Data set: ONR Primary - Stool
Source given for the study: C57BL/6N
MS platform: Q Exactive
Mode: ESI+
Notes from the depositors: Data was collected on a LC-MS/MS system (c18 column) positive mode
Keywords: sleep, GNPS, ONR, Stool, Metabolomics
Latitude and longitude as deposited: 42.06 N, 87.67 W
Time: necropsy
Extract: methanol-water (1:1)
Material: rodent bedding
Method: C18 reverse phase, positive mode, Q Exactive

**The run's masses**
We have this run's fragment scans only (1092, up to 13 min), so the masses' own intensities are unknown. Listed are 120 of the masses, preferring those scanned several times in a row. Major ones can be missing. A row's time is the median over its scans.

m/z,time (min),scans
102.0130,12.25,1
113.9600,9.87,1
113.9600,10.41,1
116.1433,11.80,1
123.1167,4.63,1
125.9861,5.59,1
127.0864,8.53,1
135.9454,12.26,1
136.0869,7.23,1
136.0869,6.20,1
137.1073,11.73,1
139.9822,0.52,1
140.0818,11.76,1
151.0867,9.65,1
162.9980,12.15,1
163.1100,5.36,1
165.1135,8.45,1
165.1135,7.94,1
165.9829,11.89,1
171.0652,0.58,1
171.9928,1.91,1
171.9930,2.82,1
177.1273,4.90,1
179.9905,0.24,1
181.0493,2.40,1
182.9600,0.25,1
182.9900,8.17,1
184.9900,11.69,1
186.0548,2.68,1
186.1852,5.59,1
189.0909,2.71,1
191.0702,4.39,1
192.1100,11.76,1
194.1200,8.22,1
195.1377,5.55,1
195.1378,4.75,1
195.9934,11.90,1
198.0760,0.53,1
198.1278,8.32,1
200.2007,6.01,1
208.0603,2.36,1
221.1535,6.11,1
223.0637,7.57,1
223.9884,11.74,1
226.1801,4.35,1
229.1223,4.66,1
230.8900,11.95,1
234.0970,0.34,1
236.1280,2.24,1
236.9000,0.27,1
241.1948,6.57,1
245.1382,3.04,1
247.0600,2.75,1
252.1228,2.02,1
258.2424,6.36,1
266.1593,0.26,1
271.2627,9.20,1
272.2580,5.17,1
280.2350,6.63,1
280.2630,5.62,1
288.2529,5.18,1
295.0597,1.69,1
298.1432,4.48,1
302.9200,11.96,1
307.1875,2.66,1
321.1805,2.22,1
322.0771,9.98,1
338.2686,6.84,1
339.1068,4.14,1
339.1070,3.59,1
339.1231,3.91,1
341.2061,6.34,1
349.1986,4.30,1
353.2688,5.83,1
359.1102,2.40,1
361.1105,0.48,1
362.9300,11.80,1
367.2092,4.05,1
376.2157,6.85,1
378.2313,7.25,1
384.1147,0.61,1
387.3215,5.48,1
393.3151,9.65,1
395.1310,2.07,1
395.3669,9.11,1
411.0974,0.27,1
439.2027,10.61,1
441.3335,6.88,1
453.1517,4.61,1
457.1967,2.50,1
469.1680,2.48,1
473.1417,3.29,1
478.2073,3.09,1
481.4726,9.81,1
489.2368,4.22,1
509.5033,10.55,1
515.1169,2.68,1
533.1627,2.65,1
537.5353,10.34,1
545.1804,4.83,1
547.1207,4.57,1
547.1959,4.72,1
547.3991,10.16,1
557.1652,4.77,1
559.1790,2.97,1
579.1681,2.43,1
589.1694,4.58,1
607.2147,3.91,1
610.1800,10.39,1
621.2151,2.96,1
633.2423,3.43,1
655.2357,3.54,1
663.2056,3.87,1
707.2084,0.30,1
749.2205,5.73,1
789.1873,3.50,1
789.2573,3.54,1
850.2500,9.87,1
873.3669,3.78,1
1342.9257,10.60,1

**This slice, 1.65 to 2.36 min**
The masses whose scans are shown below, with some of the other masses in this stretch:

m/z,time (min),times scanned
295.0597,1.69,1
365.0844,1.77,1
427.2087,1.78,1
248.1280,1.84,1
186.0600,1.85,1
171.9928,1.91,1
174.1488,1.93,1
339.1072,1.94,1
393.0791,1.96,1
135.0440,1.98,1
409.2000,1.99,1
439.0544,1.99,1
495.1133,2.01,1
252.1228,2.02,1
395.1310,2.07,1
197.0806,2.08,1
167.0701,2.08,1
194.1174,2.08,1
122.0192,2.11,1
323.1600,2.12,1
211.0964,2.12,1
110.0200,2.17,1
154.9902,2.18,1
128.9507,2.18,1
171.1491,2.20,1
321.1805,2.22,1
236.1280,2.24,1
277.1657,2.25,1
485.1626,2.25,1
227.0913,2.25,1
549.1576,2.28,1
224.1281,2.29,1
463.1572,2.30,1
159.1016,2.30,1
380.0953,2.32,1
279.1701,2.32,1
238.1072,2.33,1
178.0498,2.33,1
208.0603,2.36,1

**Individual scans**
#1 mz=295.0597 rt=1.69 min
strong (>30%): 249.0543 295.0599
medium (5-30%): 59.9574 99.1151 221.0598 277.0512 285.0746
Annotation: The ion is C17H11O5+. Estimated probability 0.97.
Ranked candidates for C17H12O6 [M+H-H2O]+: O=C(O)C=Cc1cc(O)c2c(c1)C=Cc1cc(O)c(O)cc1O2, p=0.06; O=C(O)c1cc(-c2ccc(O)c(O)c2)c2cc(O)c(O)cc2c1, p=0.05; something else, p=0.89
Peak formulas, by exact mass: 221.0598: C15H9O2+ (C2H2O3 lost); 249.0543: C16H9O3+ (CH2O2 lost); 295.0599: C17H11O5+ (precursor)

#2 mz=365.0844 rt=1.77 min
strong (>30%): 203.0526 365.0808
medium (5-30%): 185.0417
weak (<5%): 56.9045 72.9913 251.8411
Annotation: Formula candidates: C15H18NaO9+, score 0.56; C21H17O4S+, score 0.19. Top candidate: [M+Na]+ of C15H18O9. Under C15H18NaO9+: fragment formulas: 203.0526 C6H12NaO6+, 185.0417 C6H10NaO5+, 72.9913 C2HO3+.

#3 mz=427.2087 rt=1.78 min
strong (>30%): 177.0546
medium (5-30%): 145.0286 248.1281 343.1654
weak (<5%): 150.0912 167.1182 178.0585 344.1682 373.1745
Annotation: Ion C20H31N2O8+, likely [M+H]+ of C20H30N2O8; structure open. Estimated probability 0.95. Class: Cinnamic acids and derivatives.
Ranked candidates for C20H30N2O8 [M+H]+: COc1cc(C=CC(=O)NCCCCNCC(=O)C(O)C(O)C(O)CO)ccc1O (in silico), p=0.21; something else, p=0.79
Peak formulas, by exact mass: 145.0286: C9H5O2+; 167.1182: C9H15N2O+; 177.0546: C10H9O3+; 248.1281: C14H18NO3+; 343.1654: C19H23N2O4+

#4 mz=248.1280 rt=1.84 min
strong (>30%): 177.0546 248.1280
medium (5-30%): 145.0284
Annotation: The ion is C14H18NO3+. Estimated probability 1.00. Class: Cinnamic acids and derivatives.
Peak formulas, by exact mass: 145.0284: C9H5O2+; 177.0546: C10H9O3+ (C4H9N lost); 248.1280: C14H18NO3+ (precursor)

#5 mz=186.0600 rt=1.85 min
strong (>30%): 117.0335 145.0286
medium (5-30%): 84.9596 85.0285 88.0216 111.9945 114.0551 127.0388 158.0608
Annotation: By mass alone: 114.0551 C5H8NO2+, 85.0285 C4H5O2+.

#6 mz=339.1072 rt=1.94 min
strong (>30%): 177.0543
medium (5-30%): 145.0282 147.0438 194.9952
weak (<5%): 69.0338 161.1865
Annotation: The ion is C16H19O8+. Estimated probability 1.00.
Peak formulas, by exact mass: 145.0282: C9H5O2+; 147.0438: C9H7O2+; 177.0543: C10H9O3+

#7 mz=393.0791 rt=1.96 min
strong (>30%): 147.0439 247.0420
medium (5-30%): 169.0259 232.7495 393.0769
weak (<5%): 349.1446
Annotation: Ion C16H18NaO10+, likely [M+Na]+ of C16H18O10; structure open. Estimated probability 0.97.
Peak formulas, by exact mass: 147.0439: C9H7O2+; 169.0259: C9H6NaO2+; 247.0420: C7H12NaO8+; 393.0769: C16H18NaO10+ (precursor)

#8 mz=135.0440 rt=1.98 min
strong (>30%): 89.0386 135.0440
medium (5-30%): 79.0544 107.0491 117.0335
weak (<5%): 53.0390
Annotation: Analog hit: Phenylacetic acid | O=C(O)Cc1ccccc1 | [M+H]+ | delta -2.0157 | -H2. (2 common, 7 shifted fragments) Ion C8H7O2+, neutral C8H6O2. Most simply two fewer hydrogens (one more ring or double bond), position undetermined. Treat the relationship as a lead only.
Peak formulas, by exact mass: 79.0544: C6H7+ (C2O2 lost); 89.0386: C7H5+ (CH2O2 lost); 107.0491: C7H7O+ (CO lost); 117.0335: C8H5O+ (H2O lost); 135.0440: C8H7O2+ (precursor)

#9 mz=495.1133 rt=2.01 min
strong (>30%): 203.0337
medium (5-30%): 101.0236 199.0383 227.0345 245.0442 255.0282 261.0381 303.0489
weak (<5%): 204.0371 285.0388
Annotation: Best ion formula, uncertain: C22H23O13+. Estimated probability 0.65.
Peak formulas, by exact mass: 101.0236: C4H5O3+; 199.0383: C12H7O3+; 203.0337: C11H7O4+; 227.0345: C13H7O4+; 245.0442: C13H9O5+; 303.0489: C15H11O7+

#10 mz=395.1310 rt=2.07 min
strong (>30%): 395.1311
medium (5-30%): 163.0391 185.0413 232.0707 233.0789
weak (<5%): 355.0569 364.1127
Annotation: Syringin, COc1cc(C=CCO)cc(OC)c1OC1OC(CO)C(O)C(O)C1O or a close isomer (C17H24O9, [M+Na]+). Estimated probability 0.90. Class: Organooxygen compounds.
Peak formulas, by exact mass: 163.0391: C9H7O3+; 185.0413: C6H10NaO5+; 232.0707: C11H13NaO4+•; 233.0789: C11H14NaO4+; 395.1311: C17H24NaO9+ (precursor)

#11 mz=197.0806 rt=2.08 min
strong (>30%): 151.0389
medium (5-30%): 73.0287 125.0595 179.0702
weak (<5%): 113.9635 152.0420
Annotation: Tentatively beta-Hydroxypropiovanillone, COc1cc(C(=O)CCO)ccc1O (C10H12O4, [M+H]+). Estimated probability 0.57. Class: Organooxygen compounds.
Ranked candidates for C10H12O4 [M+H]+: beta-Hydroxypropiovanillone, COc1cc(C(=O)CCO)ccc1O, p=0.57; 3-hydroxy-1-(3-hydroxy-4-methoxyphenyl)propan-1-one, COc1ccc(C(=O)CCO)cc1O, p=0.03; something else, p=0.40
Peak formulas, by exact mass: 73.0287: C3H5O2+; 125.0595: C7H9O2+ (C3H4O2 lost); 151.0389: C8H7O3+ (C2H6O lost); 179.0702: C10H11O3+ (H2O lost)

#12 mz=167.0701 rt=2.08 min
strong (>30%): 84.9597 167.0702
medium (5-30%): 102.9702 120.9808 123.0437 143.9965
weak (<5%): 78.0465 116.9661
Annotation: The ion is C9H11O3+. This scan alone may not settle the call. Much of the strong signal is not assigned to this ion.

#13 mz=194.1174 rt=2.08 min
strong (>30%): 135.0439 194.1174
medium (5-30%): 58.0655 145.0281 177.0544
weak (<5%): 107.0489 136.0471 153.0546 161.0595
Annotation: Best ion formula, uncertain: C11H16NO2+. Estimated probability 0.79.
Ranked candidates for C11H16NO2 [M]+: (4-carboxyphenyl)methyl-trimethylazanium, C[N+](C)(C)Cc1ccc(C(=O)O)cc1, p=0.16; something else, p=0.84
Peak formulas, by exact mass: 58.0655: C3H8N+; 107.0489: C7H7O+ (C4H9NO lost); 135.0439: C8H7O2+ (C3H9N lost); 194.1174: C11H16NO2+ (precursor)

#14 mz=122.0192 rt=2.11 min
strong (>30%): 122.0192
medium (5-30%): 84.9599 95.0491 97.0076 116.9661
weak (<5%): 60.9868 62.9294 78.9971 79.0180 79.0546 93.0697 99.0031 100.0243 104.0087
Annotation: Unassigned.

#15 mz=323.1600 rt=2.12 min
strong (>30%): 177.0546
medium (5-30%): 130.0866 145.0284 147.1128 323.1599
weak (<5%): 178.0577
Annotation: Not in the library, but it fragments like Feruloylputrescine (COc1cc(C=CC(=O)NCCCCN)ccc1O) offset by +58.0055 = +C2H2O2. (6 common, 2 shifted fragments) Formula C16H22N2O5, [M+H]+. The scaffold is a hypothesis.
Peak formulas, by exact mass: 130.0866: C6H12NO2+; 145.0284: C9H5O2+; 147.1128: C6H15N2O2+; 177.0546: C10H9O3+; 323.1599: C16H23N2O5+ (precursor)

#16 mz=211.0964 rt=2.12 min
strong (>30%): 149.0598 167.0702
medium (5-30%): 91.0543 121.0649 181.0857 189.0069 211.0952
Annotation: The ion is C11H15O4+. Estimated probability 1.00.
Peak formulas, by exact mass: 91.0543: C7H7+; 121.0649: C8H9O+ (C3H6O3 lost); 149.0598: C9H9O2+ (C2H6O2 lost); 167.0702: C9H11O3+ (C2H4O lost); 181.0857: C10H13O3+ (CH2O lost); 211.0952: C11H15O4+ (precursor)

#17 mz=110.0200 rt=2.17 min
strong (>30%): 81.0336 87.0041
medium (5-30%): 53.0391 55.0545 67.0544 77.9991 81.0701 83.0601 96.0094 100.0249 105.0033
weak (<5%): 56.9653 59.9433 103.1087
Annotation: Likely inorganic or metal-containing ion. This scan alone may not settle the call. Estimated probability 0.90.

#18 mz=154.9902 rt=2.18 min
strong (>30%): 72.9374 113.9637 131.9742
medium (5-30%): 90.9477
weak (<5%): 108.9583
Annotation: Likely inorganic or metal-containing ion. Estimated probability 0.80.

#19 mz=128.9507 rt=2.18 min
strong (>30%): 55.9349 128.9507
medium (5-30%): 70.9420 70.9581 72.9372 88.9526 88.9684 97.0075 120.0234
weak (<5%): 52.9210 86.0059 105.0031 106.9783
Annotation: Likely inorganic or metal-containing ion. Estimated probability 0.80.

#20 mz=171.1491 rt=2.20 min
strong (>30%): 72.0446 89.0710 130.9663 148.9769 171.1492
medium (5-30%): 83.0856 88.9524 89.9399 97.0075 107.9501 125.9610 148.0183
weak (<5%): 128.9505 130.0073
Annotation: Best ion formula, uncertain: C9H19N2O+. Much of the strong signal is not assigned to this ion.

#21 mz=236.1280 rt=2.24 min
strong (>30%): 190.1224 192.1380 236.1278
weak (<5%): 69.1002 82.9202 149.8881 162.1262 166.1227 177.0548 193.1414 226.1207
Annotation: Ion C13H18NO3+, likely [M+H]+ of C13H17NO3; structure open. Estimated probability 0.91.
Peak formulas, by exact mass: 166.1227: C10H16NO+ (C3H2O2 lost); 177.0548: C10H9O3+ (C3H9N lost); 190.1224: C12H16NO+ (CH2O2 lost); 192.1380: C12H18NO+ (CO2 lost); 236.1278: C13H18NO3+ (precursor)

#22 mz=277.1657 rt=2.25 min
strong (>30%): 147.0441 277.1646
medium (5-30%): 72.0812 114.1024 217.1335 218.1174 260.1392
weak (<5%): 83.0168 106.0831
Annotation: [M+H]+ of C14H20N4O2. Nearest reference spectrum Coumaroyl agmatine, NC(N)=NCCCCNC(=O)C=Cc1ccc(O)cc1; the fit is partial, so an isomer is as likely. (Cinnamic acids and derivatives).
Peak formulas, by exact mass: 72.0812: C4H10N+; 114.1024: C5H12N3+; 147.0441: C9H7O2+; 217.1335: C13H17N2O+ (CH4N2O lost); 218.1174: C13H16NO2+ (CH5N3 lost); 260.1392: C14H18N3O2+ (NH3 lost); 277.1646: C14H21N4O2+ (precursor)

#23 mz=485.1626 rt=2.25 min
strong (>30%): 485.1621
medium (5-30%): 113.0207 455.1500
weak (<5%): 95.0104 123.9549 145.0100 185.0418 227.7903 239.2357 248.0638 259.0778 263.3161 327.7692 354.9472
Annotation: Best ion formula, uncertain: C20H30NaO12+.

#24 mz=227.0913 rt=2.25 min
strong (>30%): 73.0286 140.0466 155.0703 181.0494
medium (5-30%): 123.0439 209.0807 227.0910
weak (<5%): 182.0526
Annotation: [M+H]+ of C11H14O5, probably COc1cc(C(=O)CCO)cc(OC)c1O. Estimated probability 0.73. Class: Organooxygen compounds.
Ranked candidates for C11H14O5 [M+H]+: COc1cc(C(=O)CCO)cc(OC)c1O, p=0.73; something else, p=0.27
Peak formulas, by exact mass: 73.0286: C3H5O2+; 123.0439: C7H7O2+; 140.0466: C7H8O3+•; 155.0703: C8H11O3+ (C3H4O2 lost); 181.0494: C9H9O4+ (C2H6O lost); 209.0807: C11H13O4+ (H2O lost); 227.0910: C11H15O5+ (precursor)

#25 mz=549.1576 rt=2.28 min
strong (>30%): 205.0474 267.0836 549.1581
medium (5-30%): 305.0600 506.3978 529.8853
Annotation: Ion C24H30NaO13+, likely [M+Na]+ of C24H30O13; structure open. Estimated probability 0.99.
Ranked candidates for C24H30O13 [M+Na]+: COc1cc(C(O)C(O)CO)cc(OC)c1OC1OC(COC(=O)c2ccc(O)cc2)C(O)C(O)C1O (in silico), p=0.18; something else, p=0.82
Peak formulas, by exact mass: 205.0474: C9H10NaO4+; 267.0836: C11H16NaO6+; 549.1581: C24H30NaO13+ (precursor)

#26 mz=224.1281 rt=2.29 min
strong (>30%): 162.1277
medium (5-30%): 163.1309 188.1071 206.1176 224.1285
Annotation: The ion is C12H18NO3+. Estimated probability 1.00.
Peak formulas, by exact mass: 162.1277: C11H16N+ (CH2O3 lost); 188.1071: C12H14NO+ (2 H2O lost); 206.1176: C12H16NO2+ (H2O lost); 224.1285: C12H18NO3+ (precursor)

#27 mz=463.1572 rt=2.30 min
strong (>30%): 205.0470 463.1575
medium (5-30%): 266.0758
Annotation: Best ion formula, uncertain: C21H28NaO10+. Estimated probability 0.79.
Peak formulas, by exact mass: 205.0470: C9H10NaO4+; 266.0758: C11H15NaO6+•; 463.1575: C21H28NaO10+ (precursor)

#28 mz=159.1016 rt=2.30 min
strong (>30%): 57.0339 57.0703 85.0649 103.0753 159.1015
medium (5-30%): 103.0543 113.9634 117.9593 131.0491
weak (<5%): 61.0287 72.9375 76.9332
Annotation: The ion is C8H15O3+. Estimated probability 0.99.
Ranked candidates: 3-oxopropyl 3-methylbutanoate, CC(C)CC(=O)OCCC=O as [M+H]+, p=0.18; 3-(3-methylbutyryl)-glycerol, CC(C)CC(=O)OCC(O)CO as [M+H-H2O]+, p=0.07; pentanoic acid 2,3-dihydroxy-propyl ester, CCCCC(=O)OCC(O)CO as [M+H-H2O]+, p=0.05; something else, p=0.70
Peak formulas, by exact mass: 57.0339: C3H5O+; 57.0703: C4H9+; 85.0649: C5H9O+ (C3H6O2 lost); 103.0753: C5H11O2+ (C3H4O lost); 159.1015: C8H15O3+ (precursor)

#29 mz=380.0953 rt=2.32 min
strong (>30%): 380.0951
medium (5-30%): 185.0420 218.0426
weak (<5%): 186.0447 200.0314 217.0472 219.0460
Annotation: [M+Na]+ of C15H19NO9; a weak lead is HMBOA + O-Hex, COc1ccc2c(c1)OC(OC1OC(CO)C(O)C(O)C1O)C(=O)N2 or something close to it. Estimated probability 0.70.
Peak formulas, by exact mass: 185.0420: C6H10NaO5+; 200.0314: C9H7NNaO3+; 218.0426: C9H9NNaO4+; 380.0951: C15H19NNaO9+ (precursor)

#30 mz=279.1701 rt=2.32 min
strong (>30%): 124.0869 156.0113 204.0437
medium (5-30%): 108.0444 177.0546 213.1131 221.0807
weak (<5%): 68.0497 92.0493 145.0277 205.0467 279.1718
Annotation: Best ion formula, uncertain: C15H23N2O3+.

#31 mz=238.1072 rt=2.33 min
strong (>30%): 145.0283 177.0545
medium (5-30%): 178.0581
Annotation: The ion is C12H16NO4+. Estimated probability 1.00. Class: Cinnamic acids and derivatives.
Peak formulas, by exact mass: 145.0283: C9H5O2+; 177.0545: C10H9O3+ (C2H7NO lost)

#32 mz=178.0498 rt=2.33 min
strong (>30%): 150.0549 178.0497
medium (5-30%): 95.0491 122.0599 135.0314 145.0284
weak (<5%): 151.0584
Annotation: The ion is C9H8NO3+. Estimated probability 1.00.
Peak formulas, by exact mass: 95.0491: C6H7O+ (C3HNO2 lost); 122.0599: C7H8NO+ (C2O2 lost); 150.0549: C8H8NO2+ (CO lost); 178.0497: C9H8NO3+ (precursor)

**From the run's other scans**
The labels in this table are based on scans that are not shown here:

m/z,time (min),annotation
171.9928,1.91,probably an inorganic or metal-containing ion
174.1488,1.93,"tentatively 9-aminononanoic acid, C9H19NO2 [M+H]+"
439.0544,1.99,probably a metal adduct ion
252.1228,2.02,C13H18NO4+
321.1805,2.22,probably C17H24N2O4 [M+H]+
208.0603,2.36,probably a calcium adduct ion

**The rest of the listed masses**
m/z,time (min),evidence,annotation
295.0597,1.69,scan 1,C17H11O5+
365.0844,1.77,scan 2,unknown
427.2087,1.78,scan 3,probably C20H30N2O8 [M+H]+
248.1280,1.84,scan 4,C14H18NO3+
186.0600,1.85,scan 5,unknown
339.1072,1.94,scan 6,C16H19O8+
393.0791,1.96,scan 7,probably C16H18O10 [M+Na]+
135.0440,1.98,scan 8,probably C8H6O2 [M+H]+
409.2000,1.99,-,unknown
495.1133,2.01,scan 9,tentatively C22H23O13+
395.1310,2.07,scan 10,"Syringin or an isomer, C17H24O9 [M+Na]+"
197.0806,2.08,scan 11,"tentatively beta-Hydroxypropiovanillone, C10H12O4 [M+H]+"
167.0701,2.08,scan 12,probably C9H11O3+ (the spectrum may be mixed)
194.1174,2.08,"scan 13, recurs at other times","tentatively C11H16NO2+ (perhaps background, or a peak's tail)"
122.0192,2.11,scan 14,unknown
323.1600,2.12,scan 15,probably C16H22N2O5 [M+H]+
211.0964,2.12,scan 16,C11H15O4+
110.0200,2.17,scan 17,probably an inorganic or metal-containing ion
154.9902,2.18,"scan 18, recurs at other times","probably an inorganic or metal-containing ion (perhaps background, or a peak's tail)"
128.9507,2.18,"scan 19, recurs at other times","probably an inorganic or metal-containing ion (perhaps background, or a peak's tail)"
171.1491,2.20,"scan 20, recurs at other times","tentatively C9H19N2O+ (the spectrum may be mixed) (perhaps background, or a peak's tail)"
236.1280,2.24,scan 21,probably C13H17NO3 [M+H]+
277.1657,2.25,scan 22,"tentatively Coumaroyl agmatine or an isomer, C14H20N4O2 [M+H]+"
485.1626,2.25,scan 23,tentatively C20H30NaO12+
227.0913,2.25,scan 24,"likely COc1cc(C(=O)CCO)cc(OC)c1O, C11H14O5 [M+H]+"
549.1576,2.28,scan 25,probably C24H30O13 [M+Na]+
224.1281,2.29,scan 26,C12H18NO3+
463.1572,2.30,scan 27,tentatively C21H28NaO10+
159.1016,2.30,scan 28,C8H15O3+
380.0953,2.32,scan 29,"tentatively HMBOA + O-Hex or an isomer, C15H19NO9 [M+Na]+"
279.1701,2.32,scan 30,tentatively C15H23N2O3+
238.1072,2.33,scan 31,C12H16NO4+
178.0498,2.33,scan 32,C9H8NO3+